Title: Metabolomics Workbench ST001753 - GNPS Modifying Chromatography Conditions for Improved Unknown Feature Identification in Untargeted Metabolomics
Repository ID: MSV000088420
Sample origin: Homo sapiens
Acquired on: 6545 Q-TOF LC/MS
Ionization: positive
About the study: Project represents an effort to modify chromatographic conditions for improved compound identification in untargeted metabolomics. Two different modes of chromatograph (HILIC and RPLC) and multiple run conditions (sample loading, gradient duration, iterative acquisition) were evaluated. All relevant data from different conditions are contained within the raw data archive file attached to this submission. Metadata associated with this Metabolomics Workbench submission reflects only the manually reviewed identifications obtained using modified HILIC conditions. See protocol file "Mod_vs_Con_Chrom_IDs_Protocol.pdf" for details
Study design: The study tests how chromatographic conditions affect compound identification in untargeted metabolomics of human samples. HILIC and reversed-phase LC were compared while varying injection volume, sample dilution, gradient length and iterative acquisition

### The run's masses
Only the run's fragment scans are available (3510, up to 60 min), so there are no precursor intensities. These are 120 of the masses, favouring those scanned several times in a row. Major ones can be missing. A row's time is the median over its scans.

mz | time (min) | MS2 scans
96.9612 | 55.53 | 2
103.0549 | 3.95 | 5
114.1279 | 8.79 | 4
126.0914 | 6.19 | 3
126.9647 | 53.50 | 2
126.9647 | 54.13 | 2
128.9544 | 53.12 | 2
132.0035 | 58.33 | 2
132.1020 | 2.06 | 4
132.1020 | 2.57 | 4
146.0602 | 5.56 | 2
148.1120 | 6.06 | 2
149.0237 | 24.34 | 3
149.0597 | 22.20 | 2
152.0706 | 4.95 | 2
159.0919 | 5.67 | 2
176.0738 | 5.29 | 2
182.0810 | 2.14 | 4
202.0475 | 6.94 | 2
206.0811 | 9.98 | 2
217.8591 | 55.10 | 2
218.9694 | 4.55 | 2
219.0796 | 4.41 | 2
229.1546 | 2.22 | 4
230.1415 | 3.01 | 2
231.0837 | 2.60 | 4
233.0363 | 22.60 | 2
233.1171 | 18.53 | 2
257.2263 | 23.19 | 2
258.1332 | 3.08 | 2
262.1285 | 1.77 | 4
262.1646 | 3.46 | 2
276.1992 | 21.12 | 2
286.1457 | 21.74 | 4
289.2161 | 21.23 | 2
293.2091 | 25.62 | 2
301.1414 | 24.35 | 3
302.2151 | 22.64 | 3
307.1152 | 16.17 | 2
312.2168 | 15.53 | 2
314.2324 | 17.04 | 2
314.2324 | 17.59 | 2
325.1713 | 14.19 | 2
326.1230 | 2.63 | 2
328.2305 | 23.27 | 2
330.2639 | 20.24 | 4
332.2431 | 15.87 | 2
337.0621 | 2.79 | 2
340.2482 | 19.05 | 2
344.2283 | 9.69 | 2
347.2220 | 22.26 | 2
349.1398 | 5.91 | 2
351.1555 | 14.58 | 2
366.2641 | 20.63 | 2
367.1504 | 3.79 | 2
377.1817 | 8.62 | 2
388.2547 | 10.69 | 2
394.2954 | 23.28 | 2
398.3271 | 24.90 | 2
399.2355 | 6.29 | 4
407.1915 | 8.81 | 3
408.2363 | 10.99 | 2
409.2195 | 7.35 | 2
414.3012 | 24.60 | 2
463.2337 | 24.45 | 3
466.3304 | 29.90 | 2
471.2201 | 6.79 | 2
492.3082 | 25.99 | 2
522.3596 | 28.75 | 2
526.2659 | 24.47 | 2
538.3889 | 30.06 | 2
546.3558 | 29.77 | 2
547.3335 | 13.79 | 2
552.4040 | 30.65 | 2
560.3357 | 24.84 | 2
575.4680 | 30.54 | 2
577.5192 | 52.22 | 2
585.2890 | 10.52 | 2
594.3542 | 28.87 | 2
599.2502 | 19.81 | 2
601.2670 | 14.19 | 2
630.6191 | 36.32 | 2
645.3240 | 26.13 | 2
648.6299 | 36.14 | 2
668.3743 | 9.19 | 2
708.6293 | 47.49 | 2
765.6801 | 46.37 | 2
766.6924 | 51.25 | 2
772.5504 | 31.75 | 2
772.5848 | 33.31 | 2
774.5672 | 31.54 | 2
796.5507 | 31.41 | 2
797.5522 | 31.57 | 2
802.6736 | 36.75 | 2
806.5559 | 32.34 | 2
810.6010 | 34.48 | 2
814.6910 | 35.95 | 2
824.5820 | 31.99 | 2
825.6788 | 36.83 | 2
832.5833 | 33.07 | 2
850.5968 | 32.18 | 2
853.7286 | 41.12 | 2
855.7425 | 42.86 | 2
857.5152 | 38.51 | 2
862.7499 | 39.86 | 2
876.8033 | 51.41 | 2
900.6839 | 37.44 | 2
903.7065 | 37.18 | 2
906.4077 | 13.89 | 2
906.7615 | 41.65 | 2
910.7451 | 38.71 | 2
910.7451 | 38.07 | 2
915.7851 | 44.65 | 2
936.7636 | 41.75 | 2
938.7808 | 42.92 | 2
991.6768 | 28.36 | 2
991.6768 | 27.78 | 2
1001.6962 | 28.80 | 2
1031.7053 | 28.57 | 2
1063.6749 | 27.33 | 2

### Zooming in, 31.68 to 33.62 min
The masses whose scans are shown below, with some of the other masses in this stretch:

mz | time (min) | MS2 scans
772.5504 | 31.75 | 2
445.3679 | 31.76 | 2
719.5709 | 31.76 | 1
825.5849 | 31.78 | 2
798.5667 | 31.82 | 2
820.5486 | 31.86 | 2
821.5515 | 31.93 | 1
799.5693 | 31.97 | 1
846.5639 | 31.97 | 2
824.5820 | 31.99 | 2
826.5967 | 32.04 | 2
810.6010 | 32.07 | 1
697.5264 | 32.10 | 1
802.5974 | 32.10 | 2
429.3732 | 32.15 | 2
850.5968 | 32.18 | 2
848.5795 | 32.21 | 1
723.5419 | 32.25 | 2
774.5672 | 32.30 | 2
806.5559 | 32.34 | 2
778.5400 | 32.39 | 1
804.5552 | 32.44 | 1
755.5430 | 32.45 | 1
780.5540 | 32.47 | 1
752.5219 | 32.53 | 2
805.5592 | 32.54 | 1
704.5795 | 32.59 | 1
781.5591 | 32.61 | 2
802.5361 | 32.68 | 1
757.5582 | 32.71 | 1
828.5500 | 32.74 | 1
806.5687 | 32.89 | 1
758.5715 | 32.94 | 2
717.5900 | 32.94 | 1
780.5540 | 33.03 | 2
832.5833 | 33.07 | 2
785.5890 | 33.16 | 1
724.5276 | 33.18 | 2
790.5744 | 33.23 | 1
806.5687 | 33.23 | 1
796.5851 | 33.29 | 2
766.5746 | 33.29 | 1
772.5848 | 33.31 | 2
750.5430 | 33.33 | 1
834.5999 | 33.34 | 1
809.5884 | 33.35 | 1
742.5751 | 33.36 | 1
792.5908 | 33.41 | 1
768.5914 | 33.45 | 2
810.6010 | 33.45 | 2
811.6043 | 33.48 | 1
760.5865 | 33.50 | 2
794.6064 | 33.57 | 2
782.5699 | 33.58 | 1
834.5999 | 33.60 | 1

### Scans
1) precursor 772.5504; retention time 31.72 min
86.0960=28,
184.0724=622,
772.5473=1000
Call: Likely the lipid PC 34:3;O (C42H78NO9P, [M+H]+). (p = 0.86).
Peaks: m/z 772.5473 C42H79NO9P+ (precursor) | m/z 184.0724 C5H15NO4P+ | m/z 86.0960 C5H12N+

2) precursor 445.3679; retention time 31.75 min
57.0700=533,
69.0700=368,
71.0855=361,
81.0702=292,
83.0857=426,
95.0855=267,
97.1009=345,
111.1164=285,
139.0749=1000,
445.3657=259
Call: Composition C29H49O3+; not identified further. (p = 0.98).
Peaks: m/z 445.3657 C29H49O3+ (precursor) | m/z 139.0749 C8H11O2+ | m/z 111.1164 C8H15+ | m/z 97.1009 C7H13+ | m/z 95.0855 C7H11+ | m/z 83.0857 C6H11+ | m/z 81.0702 C6H9+ | m/z 71.0855 C5H11+ | m/z 69.0700 C5H9+ | m/z 57.0700 C4H9+

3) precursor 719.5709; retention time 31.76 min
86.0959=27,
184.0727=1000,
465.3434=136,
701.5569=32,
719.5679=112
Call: Ion C39H80N2O7P+, likely [M+H]+ of C39H79N2O7P; structure open. (p = 0.91).
Peaks: m/z 719.5679 C39H80N2O7P+ (precursor) | m/z 465.3434 C23H50N2O5P+ | m/z 184.0727 C5H15NO4P+

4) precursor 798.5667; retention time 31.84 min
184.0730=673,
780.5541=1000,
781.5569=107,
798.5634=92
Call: Lipid PC 36:4;O (C44H80NO9P, [M+H]+); chains and positions are not fixed. (p = 0.92).
Peaks: m/z 798.5634 C44H81NO9P+ (precursor) | m/z 780.5541 C44H79NO8P+ (loss of H2O) | m/z 184.0730 C5H15NO4P+

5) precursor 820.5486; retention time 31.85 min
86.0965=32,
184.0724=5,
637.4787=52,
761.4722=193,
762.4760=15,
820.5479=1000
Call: Appears at about the same time as scan 4, and the two masses fit one molecule, C44H80NO9P, as [M+H]+ there and [M+Na]+ here. That would make the ion C44H80NNaO9P+.
Peaks: m/z 820.5479 C44H80NNaO9P+ (precursor) | m/z 761.4722 C41H71NaO9P+ (loss of C3H9N) | m/z 86.0965 C5H12N+

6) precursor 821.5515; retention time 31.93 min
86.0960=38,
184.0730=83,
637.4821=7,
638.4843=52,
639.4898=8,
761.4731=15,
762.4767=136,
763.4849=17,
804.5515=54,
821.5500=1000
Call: Likely the lipid PC 36:4;O (C44H80NO9P, [M+Na]+). What was isolated is the M+1 isotope of that ion. (p = 0.81)

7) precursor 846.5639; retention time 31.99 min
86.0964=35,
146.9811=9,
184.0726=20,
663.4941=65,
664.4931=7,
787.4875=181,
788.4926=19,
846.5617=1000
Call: Lipid PC 38:5;O (C46H82NO9P, [M+Na]+); chains and positions are not fixed. (p = 0.96).
Peaks: m/z 846.5617 C46H82NNaO9P+ (precursor) | m/z 787.4875 C43H73NaO9P+ (loss of C3H9N) | m/z 146.9811 C2H5NaO4P+ | m/z 86.0964 C5H12N+

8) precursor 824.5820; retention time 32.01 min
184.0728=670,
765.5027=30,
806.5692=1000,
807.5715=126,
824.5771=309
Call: Appears at about the same time as scan 7, and together they fit one molecule, C46H82NO9P, as [M+Na]+ there and [M+H]+ here. Likely the lipid PC 38:5;O (C46H82NO9P, [M+H]+). (p = 0.88).
Peaks: m/z 824.5771 C46H83NO9P+ (precursor) | m/z 806.5692 C46H81NO8P+ (loss of H2O) | m/z 184.0728 C5H15NO4P+

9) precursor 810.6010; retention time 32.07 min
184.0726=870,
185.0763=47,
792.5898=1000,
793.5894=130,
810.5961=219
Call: [M+H]+ of PC 38:4, C46H84NO8P (rule-based lipid annotation).
Peaks: m/z 810.5961 C46H85NO8P+ (precursor) | m/z 792.5898 C46H83NO7P+ (loss of H2O) | m/z 184.0726 C5H15NO4P+

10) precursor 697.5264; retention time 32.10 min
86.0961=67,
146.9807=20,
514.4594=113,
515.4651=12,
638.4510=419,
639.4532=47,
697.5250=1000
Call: Lipid SM 32:1;O2 (C37H75N2O6P, [M+Na]+); chains and positions are not fixed. (p = 0.92).
Peaks: m/z 697.5250 C37H75N2NaO6P+ (precursor) | m/z 638.4510 C34H66NNaO6P+ (loss of C3H9N) | m/z 86.0961 C5H12N+

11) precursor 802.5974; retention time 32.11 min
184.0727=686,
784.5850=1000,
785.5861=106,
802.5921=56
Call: Ion C44H85NO9P+, likely [M+H]+ of C44H84NO9P; structure open. (p = 0.80). Class: Glycerophospholipids.
Peaks: m/z 802.5921 C44H85NO9P+ (precursor) | m/z 784.5850 C44H83NO8P+ (loss of H2O) | m/z 184.0727 C5H15NO4P+

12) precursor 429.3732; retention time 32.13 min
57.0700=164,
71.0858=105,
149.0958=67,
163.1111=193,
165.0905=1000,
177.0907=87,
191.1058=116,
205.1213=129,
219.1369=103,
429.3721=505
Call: Composition C29H49O2+; not identified further. (p = 0.99). Class: Prenol lipids.
Peaks: m/z 429.3721 C29H49O2+ (precursor) | m/z 219.1369 C14H19O2+ | m/z 205.1213 C13H17O2+ | m/z 191.1058 C12H15O2+ | m/z 177.0907 C11H13O2+ | m/z 165.0905 C10H13O2+ | m/z 163.1111 C11H15O+ | m/z 149.0958 C10H13O+ | m/z 71.0858 C5H11+ | m/z 57.0700 C4H9+

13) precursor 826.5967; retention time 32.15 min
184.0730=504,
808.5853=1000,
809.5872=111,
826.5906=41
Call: Ion C46H85NO9P+, likely [M+H]+ of C46H84NO9P; structure open. (p = 0.85). Class: Glycerophospholipids.
Peaks: m/z 826.5906 C46H85NO9P+ (precursor) | m/z 808.5853 C46H83NO8P+ (loss of H2O) | m/z 184.0730 C5H15NO4P+

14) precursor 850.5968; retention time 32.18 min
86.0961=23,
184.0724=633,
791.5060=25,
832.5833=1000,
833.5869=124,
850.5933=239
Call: Likely the lipid PC 40:6;O (C48H84NO9P, [M+H]+). (p = 0.87).
Peaks: m/z 850.5933 C48H85NO9P+ (precursor) | m/z 832.5833 C48H83NO8P+ (loss of H2O) | m/z 184.0724 C5H15NO4P+

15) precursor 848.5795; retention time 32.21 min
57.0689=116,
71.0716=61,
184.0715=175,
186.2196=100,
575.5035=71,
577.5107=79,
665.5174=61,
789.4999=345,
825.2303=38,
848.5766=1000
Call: Likely the lipid PC 38:4;O (C46H84NO9P, [M+Na]+). (p = 0.73).
Peaks: m/z 848.5766 C46H84NNaO9P+ (precursor) | m/z 789.4999 C43H75NaO9P+ (loss of C3H9N) | m/z 57.0689 C4H9+

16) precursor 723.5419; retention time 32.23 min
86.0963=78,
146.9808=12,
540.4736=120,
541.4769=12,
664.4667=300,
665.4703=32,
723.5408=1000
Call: Tentatively the lipid SM 34:2;O2 (C39H77N2O6P, [M+Na]+). (p = 0.54).
Peaks: m/z 723.5408 C39H77N2NaO6P+ (precursor) | m/z 664.4667 C36H68NNaO6P+ (loss of C3H9N) | m/z 86.0963 C5H12N+

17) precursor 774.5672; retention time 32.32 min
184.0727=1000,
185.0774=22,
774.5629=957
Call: Ion C42H81NO9P+, likely [M+H]+ of C42H80NO9P; structure open. (p = 0.85). Class: Glycerophospholipids.
Peaks: m/z 774.5629 C42H81NO9P+ (precursor) | m/z 184.0727 C5H15NO4P+

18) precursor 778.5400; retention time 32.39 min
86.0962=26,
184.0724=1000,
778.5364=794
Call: Ion C44H77NO8P+, likely [M+H]+ of C44H76NO8P; structure open. (p = 0.97). Class: Glycerophospholipids.
Peaks: m/z 778.5364 C44H77NO8P+ (precursor) | m/z 184.0724 C5H15NO4P+

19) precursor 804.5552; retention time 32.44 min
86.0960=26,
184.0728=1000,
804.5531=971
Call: Lipid: PC 38:7 (C46H78NO8P, [M+H]+).
Peaks: m/z 804.5531 C46H79NO8P+ (precursor) | m/z 184.0728 C5H15NO4P+

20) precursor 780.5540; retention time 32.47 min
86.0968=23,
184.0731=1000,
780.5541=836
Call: Ion C44H79NO8P+, likely [M+H]+ of C44H78NO8P; structure open. (p = 1.00). Class: Glycerophospholipids.
Peaks: m/z 780.5541 C44H79NO8P+ (precursor) | m/z 184.0731 C5H15NO4P+

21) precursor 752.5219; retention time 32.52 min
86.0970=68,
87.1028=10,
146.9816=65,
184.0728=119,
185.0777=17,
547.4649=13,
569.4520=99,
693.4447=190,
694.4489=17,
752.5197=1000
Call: Ion C40H76NNaO8P+, likely [M+Na]+ of C40H76NO8P; structure open. (p = 0.96). Class: Glycerophospholipids.
Peaks: m/z 752.5197 C40H76NNaO8P+ (precursor) | m/z 693.4447 C37H67NaO8P+ (loss of C3H9N) | m/z 146.9816 C2H5NaO4P+ | m/z 86.0970 C5H12N+

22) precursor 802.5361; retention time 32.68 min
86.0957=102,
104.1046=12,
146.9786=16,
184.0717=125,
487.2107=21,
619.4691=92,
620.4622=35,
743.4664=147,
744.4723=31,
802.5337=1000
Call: Composition C44H78NNaO8P+; not identified further. (p = 0.96). Class: Glycerophospholipids.
Peaks: m/z 802.5337 C44H78NNaO8P+ (precursor) | m/z 86.0957 C5H12N+

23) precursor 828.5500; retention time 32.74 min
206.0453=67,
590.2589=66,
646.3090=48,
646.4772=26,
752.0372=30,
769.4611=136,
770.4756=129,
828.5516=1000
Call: Tentative composition C46H80NNaO8P+.

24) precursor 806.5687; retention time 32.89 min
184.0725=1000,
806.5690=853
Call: Ion C46H81NO8P+, likely [M+H]+ of C46H80NO8P; structure open. (p = 0.91). Class: Glycerophospholipids.
Peaks: m/z 806.5690 C46H81NO8P+ (precursor) | m/z 184.0725 C5H15NO4P+

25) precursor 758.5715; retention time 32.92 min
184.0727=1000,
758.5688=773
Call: Lipid PC 34:2 (C42H80NO8P, [M+H]+); chains and positions are not fixed. (p = 0.99).
Peaks: m/z 758.5688 C42H81NO8P+ (precursor) | m/z 184.0727 C5H15NO4P+

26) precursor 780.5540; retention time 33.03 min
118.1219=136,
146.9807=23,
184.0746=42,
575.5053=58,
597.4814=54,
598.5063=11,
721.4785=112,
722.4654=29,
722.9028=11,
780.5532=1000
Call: Likely the lipid PC 34:2 (C42H80NO8P, [M+Na]+). This ion alone may not settle the call. (p = 0.73).
Peaks: m/z 780.5532 C42H80NNaO8P+ (precursor) | m/z 721.4785 C39H71NaO8P+ (loss of C3H9N) | m/z 184.0746 C12H10NO+ | m/z 146.9807 C2H5NaO4P+ | m/z 118.1219 C6H16NO+

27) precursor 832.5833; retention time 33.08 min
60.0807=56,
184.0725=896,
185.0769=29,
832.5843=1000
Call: Fragments are those of a phosphatidylcholine. Mass fits PC 40:7, C48H82NO8P, as [M+H]+.
Peaks: m/z 832.5843 C48H83NO8P+ (precursor) | m/z 184.0725 C5H15NO4P+ | m/z 60.0807 C3H10N+

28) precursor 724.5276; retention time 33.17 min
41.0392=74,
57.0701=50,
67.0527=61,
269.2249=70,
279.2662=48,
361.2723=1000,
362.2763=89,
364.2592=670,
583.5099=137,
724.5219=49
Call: Ion C41H75NO7P+, likely [M+H]+ of C41H74NO7P; structure open. (p = 0.96). Class: Glycerophospholipids.
Peaks: m/z 724.5219 C41H75NO7P+ (precursor) | m/z 583.5099 C39H67O3+ | m/z 364.2592 C18H39NO4P+ | m/z 361.2723 C23H37O3+ | m/z 279.2662 C19H35O+ | m/z 269.2249 C20H29+ | m/z 57.0701 C4H9+ | m/z 41.0392 C3H5+

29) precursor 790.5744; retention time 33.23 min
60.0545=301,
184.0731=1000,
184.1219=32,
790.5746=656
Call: Tentative composition C46H81NO7P+. (p = 0.55). Class: Glycerophospholipids.
Peaks: m/z 790.5746 C46H81NO7P+ (precursor) | m/z 184.0731 C5H15NO4P+

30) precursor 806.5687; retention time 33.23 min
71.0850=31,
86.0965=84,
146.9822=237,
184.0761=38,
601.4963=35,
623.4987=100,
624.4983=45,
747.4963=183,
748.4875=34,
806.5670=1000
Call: Likely the lipid PC 36:3 (C44H82NO8P, [M+Na]+). (p = 0.81).
Peaks: m/z 806.5670 C44H82NNaO8P+ (precursor) | m/z 748.4875 C40H72NNaO8P+ (loss of C4H10) | m/z 747.4963 C41H73NaO8P+ (loss of C3H9N) | m/z 184.0761 C12H10NO+ | m/z 146.9822 C2H5NaO4P+ | m/z 86.0965 C5H12N+ | m/z 71.0850 C5H11+

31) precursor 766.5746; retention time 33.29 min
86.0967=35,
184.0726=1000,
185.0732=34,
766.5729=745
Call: Composition C44H81NO7P+; not identified further. (p = 1.00). Class: Glycerophospholipids.
Peaks: m/z 766.5729 C44H81NO7P+ (precursor) | m/z 184.0726 C5H15NO4P+

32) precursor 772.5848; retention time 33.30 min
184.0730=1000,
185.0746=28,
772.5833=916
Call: Ion C43H83NO8P+, likely [M+H]+ of C43H82NO8P; structure open. (p = 0.93). Class: Glycerophospholipids.
Peaks: m/z 772.5833 C43H83NO8P+ (precursor) | m/z 184.0730 C5H15NO4P+

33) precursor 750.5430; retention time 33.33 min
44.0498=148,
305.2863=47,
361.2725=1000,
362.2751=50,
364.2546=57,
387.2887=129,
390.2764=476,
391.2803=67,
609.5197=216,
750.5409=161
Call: Ion C43H77NO7P+, likely [M+H]+ of C43H76NO7P; structure open. (p = 0.95). Class: Glycerophospholipids.
Peaks: m/z 750.5409 C43H77NO7P+ (precursor) | m/z 387.2887 C25H39O3+ | m/z 361.2725 C23H37O3+ | m/z 44.0498 C2H6N+

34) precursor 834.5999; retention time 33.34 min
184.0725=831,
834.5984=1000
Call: Lipid PC 40:6 (C48H84NO8P, [M+H]+); chains and positions are not fixed. (p = 0.98).
Peaks: m/z 834.5984 C48H85NO8P+ (precursor) | m/z 184.0725 C5H15NO4P+

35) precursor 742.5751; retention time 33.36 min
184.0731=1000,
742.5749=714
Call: Ion C42H81NO7P+, likely [M+H]+ of C42H80NO7P; structure open. (p = 0.88). Class: Glycerophospholipids.
Peaks: m/z 742.5749 C42H81NO7P+ (precursor) | m/z 184.0731 C5H15NO4P+

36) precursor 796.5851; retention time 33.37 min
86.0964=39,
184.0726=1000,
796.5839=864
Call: Ion C45H83NO8P+, likely [M+H]+ of C45H82NO8P; structure open. (p = 1.00). Class: Glycerophospholipids.
Peaks: m/z 796.5839 C45H83NO8P+ (precursor) | m/z 184.0726 C5H15NO4P+

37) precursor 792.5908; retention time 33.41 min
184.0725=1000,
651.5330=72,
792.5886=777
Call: Lipid: PC O-38:6 (C46H82NO7P, [M+H]+).
Peaks: m/z 792.5886 C46H83NO7P+ (precursor) | m/z 184.0725 C5H15NO4P+

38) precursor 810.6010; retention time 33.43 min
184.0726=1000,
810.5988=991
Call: Lipid PC 38:4 (C46H84NO8P, [M+H]+); chains and positions are not fixed. (p = 0.98).
Peaks: m/z 810.5988 C46H85NO8P+ (precursor) | m/z 184.0726 C5H15NO4P+

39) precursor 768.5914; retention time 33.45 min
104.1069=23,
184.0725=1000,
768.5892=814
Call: Ion C44H83NO7P+, likely [M+H]+ of C44H82NO7P; structure open. (p = 0.82). Class: Glycerophospholipids.
Peaks: m/z 768.5892 C44H83NO7P+ (precursor) | m/z 184.0725 C5H15NO4P+

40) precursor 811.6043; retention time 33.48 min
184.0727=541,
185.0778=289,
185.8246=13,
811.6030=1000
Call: Likely the lipid PC 38:4 (C46H84NO8P, [M+H]+). What was isolated is the M+1 isotope of that ion. (p = 0.82)

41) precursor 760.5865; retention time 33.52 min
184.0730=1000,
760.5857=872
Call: Ion C42H83NO8P+, likely [M+H]+ of C42H82NO8P; structure open. (p = 0.92). Class: Glycerophospholipids.
Peaks: m/z 760.5857 C42H83NO8P+ (precursor) | m/z 184.0730 C5H15NO4P+

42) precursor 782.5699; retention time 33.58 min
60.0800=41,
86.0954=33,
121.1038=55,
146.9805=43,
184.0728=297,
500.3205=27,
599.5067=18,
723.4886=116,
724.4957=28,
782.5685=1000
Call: Comes out with scan 41, and the two masses fit one molecule, C42H82NO8P, as [M+H]+ there and [M+Na]+ here. The ion is then C42H82NNaO8P+.
Peaks: m/z 782.5685 C42H82NNaO8P+ (precursor) | m/z 723.4886 C39H73NaO8P+ (loss of C3H9N) | m/z 146.9805 C2H5NaO4P+ | m/z 86.0954 C5H12N+ | m/z 60.0800 C3H10N+

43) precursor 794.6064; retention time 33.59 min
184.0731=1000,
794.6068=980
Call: Ion C46H85NO7P+, likely [M+H]+ of C46H84NO7P; structure open. (p = 0.96). Class: Glycerophospholipids.
Peaks: m/z 794.6068 C46H85NO7P+ (precursor) | m/z 184.0731 C5H15NO4P+

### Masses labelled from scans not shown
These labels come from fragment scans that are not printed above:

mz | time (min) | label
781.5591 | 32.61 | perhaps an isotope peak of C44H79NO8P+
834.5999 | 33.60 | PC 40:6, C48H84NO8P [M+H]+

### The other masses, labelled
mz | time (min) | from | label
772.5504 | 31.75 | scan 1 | likely PC 34:3;O, C42H78NO9P [M+H]+
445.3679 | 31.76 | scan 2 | C29H49O3+
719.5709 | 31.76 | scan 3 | probably C39H79N2O7P [M+H]+
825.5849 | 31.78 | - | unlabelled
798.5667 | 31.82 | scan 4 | PC 36:4;O, C44H80NO9P [M+H]+
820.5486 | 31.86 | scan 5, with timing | probably [M+Na]+ of the molecule that gives 798.5667 (PC 36:4;O)
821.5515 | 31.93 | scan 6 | perhaps an isotope peak of C44H80NNaO9P+
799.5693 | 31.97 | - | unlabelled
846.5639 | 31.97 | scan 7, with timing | probably [M+Na]+ of the molecule that gives 824.5820 (likely PC 38:5;O)
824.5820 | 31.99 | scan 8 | likely PC 38:5;O, C46H82NO9P [M+H]+
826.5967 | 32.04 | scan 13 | probably C46H84NO9P [M+H]+
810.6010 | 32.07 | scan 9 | PC 38:4, C46H84NO8P [M+H]+
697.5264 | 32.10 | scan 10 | SM 32:1;O2, C37H75N2O6P [M+Na]+
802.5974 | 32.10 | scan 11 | probably C44H84NO9P [M+H]+
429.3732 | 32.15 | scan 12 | C29H49O2+
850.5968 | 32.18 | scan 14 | likely PC 40:6;O, C48H84NO9P [M+H]+
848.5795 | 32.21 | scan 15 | likely PC 38:4;O, C46H84NO9P [M+Na]+
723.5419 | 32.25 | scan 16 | tentatively SM 34:2;O2, C39H77N2O6P [M+Na]+
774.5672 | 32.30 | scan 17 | probably C42H80NO9P [M+H]+
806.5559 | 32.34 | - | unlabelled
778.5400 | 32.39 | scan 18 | probably C44H76NO8P [M+H]+
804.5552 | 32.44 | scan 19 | PC 38:7, C46H78NO8P [M+H]+
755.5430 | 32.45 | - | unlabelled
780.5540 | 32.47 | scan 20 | probably C44H78NO8P [M+H]+
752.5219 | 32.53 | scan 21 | probably C40H76NO8P [M+Na]+
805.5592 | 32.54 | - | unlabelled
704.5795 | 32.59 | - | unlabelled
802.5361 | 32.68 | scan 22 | C44H78NNaO8P+
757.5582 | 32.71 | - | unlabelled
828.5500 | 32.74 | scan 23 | tentatively C46H80NNaO8P+
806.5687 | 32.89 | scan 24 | probably C46H80NO8P [M+H]+
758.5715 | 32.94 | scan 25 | PC 34:2, C42H80NO8P [M+H]+
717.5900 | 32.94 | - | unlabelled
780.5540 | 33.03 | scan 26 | likely PC 34:2, C42H80NO8P [M+Na]+
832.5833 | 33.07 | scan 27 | PC 40:7, C48H82NO8P [M+H]+
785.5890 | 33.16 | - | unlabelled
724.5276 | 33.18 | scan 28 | probably C41H74NO7P [M+H]+
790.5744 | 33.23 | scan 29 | tentatively C46H81NO7P+
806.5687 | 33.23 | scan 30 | likely PC 36:3, C44H82NO8P [M+Na]+
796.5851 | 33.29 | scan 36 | probably C45H82NO8P [M+H]+
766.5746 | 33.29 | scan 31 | C44H81NO7P+
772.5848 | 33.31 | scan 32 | probably C43H82NO8P [M+H]+
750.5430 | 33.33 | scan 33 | probably C43H76NO7P [M+H]+
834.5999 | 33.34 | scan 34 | PC 40:6, C48H84NO8P [M+H]+
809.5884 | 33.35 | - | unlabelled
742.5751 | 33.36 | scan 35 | probably C42H80NO7P [M+H]+
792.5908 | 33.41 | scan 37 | PC O-38:6, C46H82NO7P [M+H]+
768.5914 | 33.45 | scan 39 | probably C44H82NO7P [M+H]+
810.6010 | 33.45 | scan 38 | PC 38:4, C46H84NO8P [M+H]+
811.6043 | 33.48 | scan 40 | perhaps an isotope peak of C46H85NO8P+
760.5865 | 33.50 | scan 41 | probably C42H82NO8P [M+H]+
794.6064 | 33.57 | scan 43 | probably C46H84NO7P [M+H]+
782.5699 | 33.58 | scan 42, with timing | probably [M+Na]+ of the molecule that gives 760.5865 (C42H82NO8P)

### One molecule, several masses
- At 31.82 min, 2 masses probably come from one molecule, PC 36:4;O (C44H80NO9P): 798.5667 [M+H]+ and 820.5486 [M+Na]+.
- At 31.99 min, 2 masses probably come from one molecule, likely PC 38:5;O (C46H82NO9P): 824.5820 [M+H]+ and 846.5639 [M+Na]+.
- At 33.50 min, 2 masses probably come from one molecule, C42H82NO8P: 760.5865 [M+H]+ and 782.5699 [M+Na]+.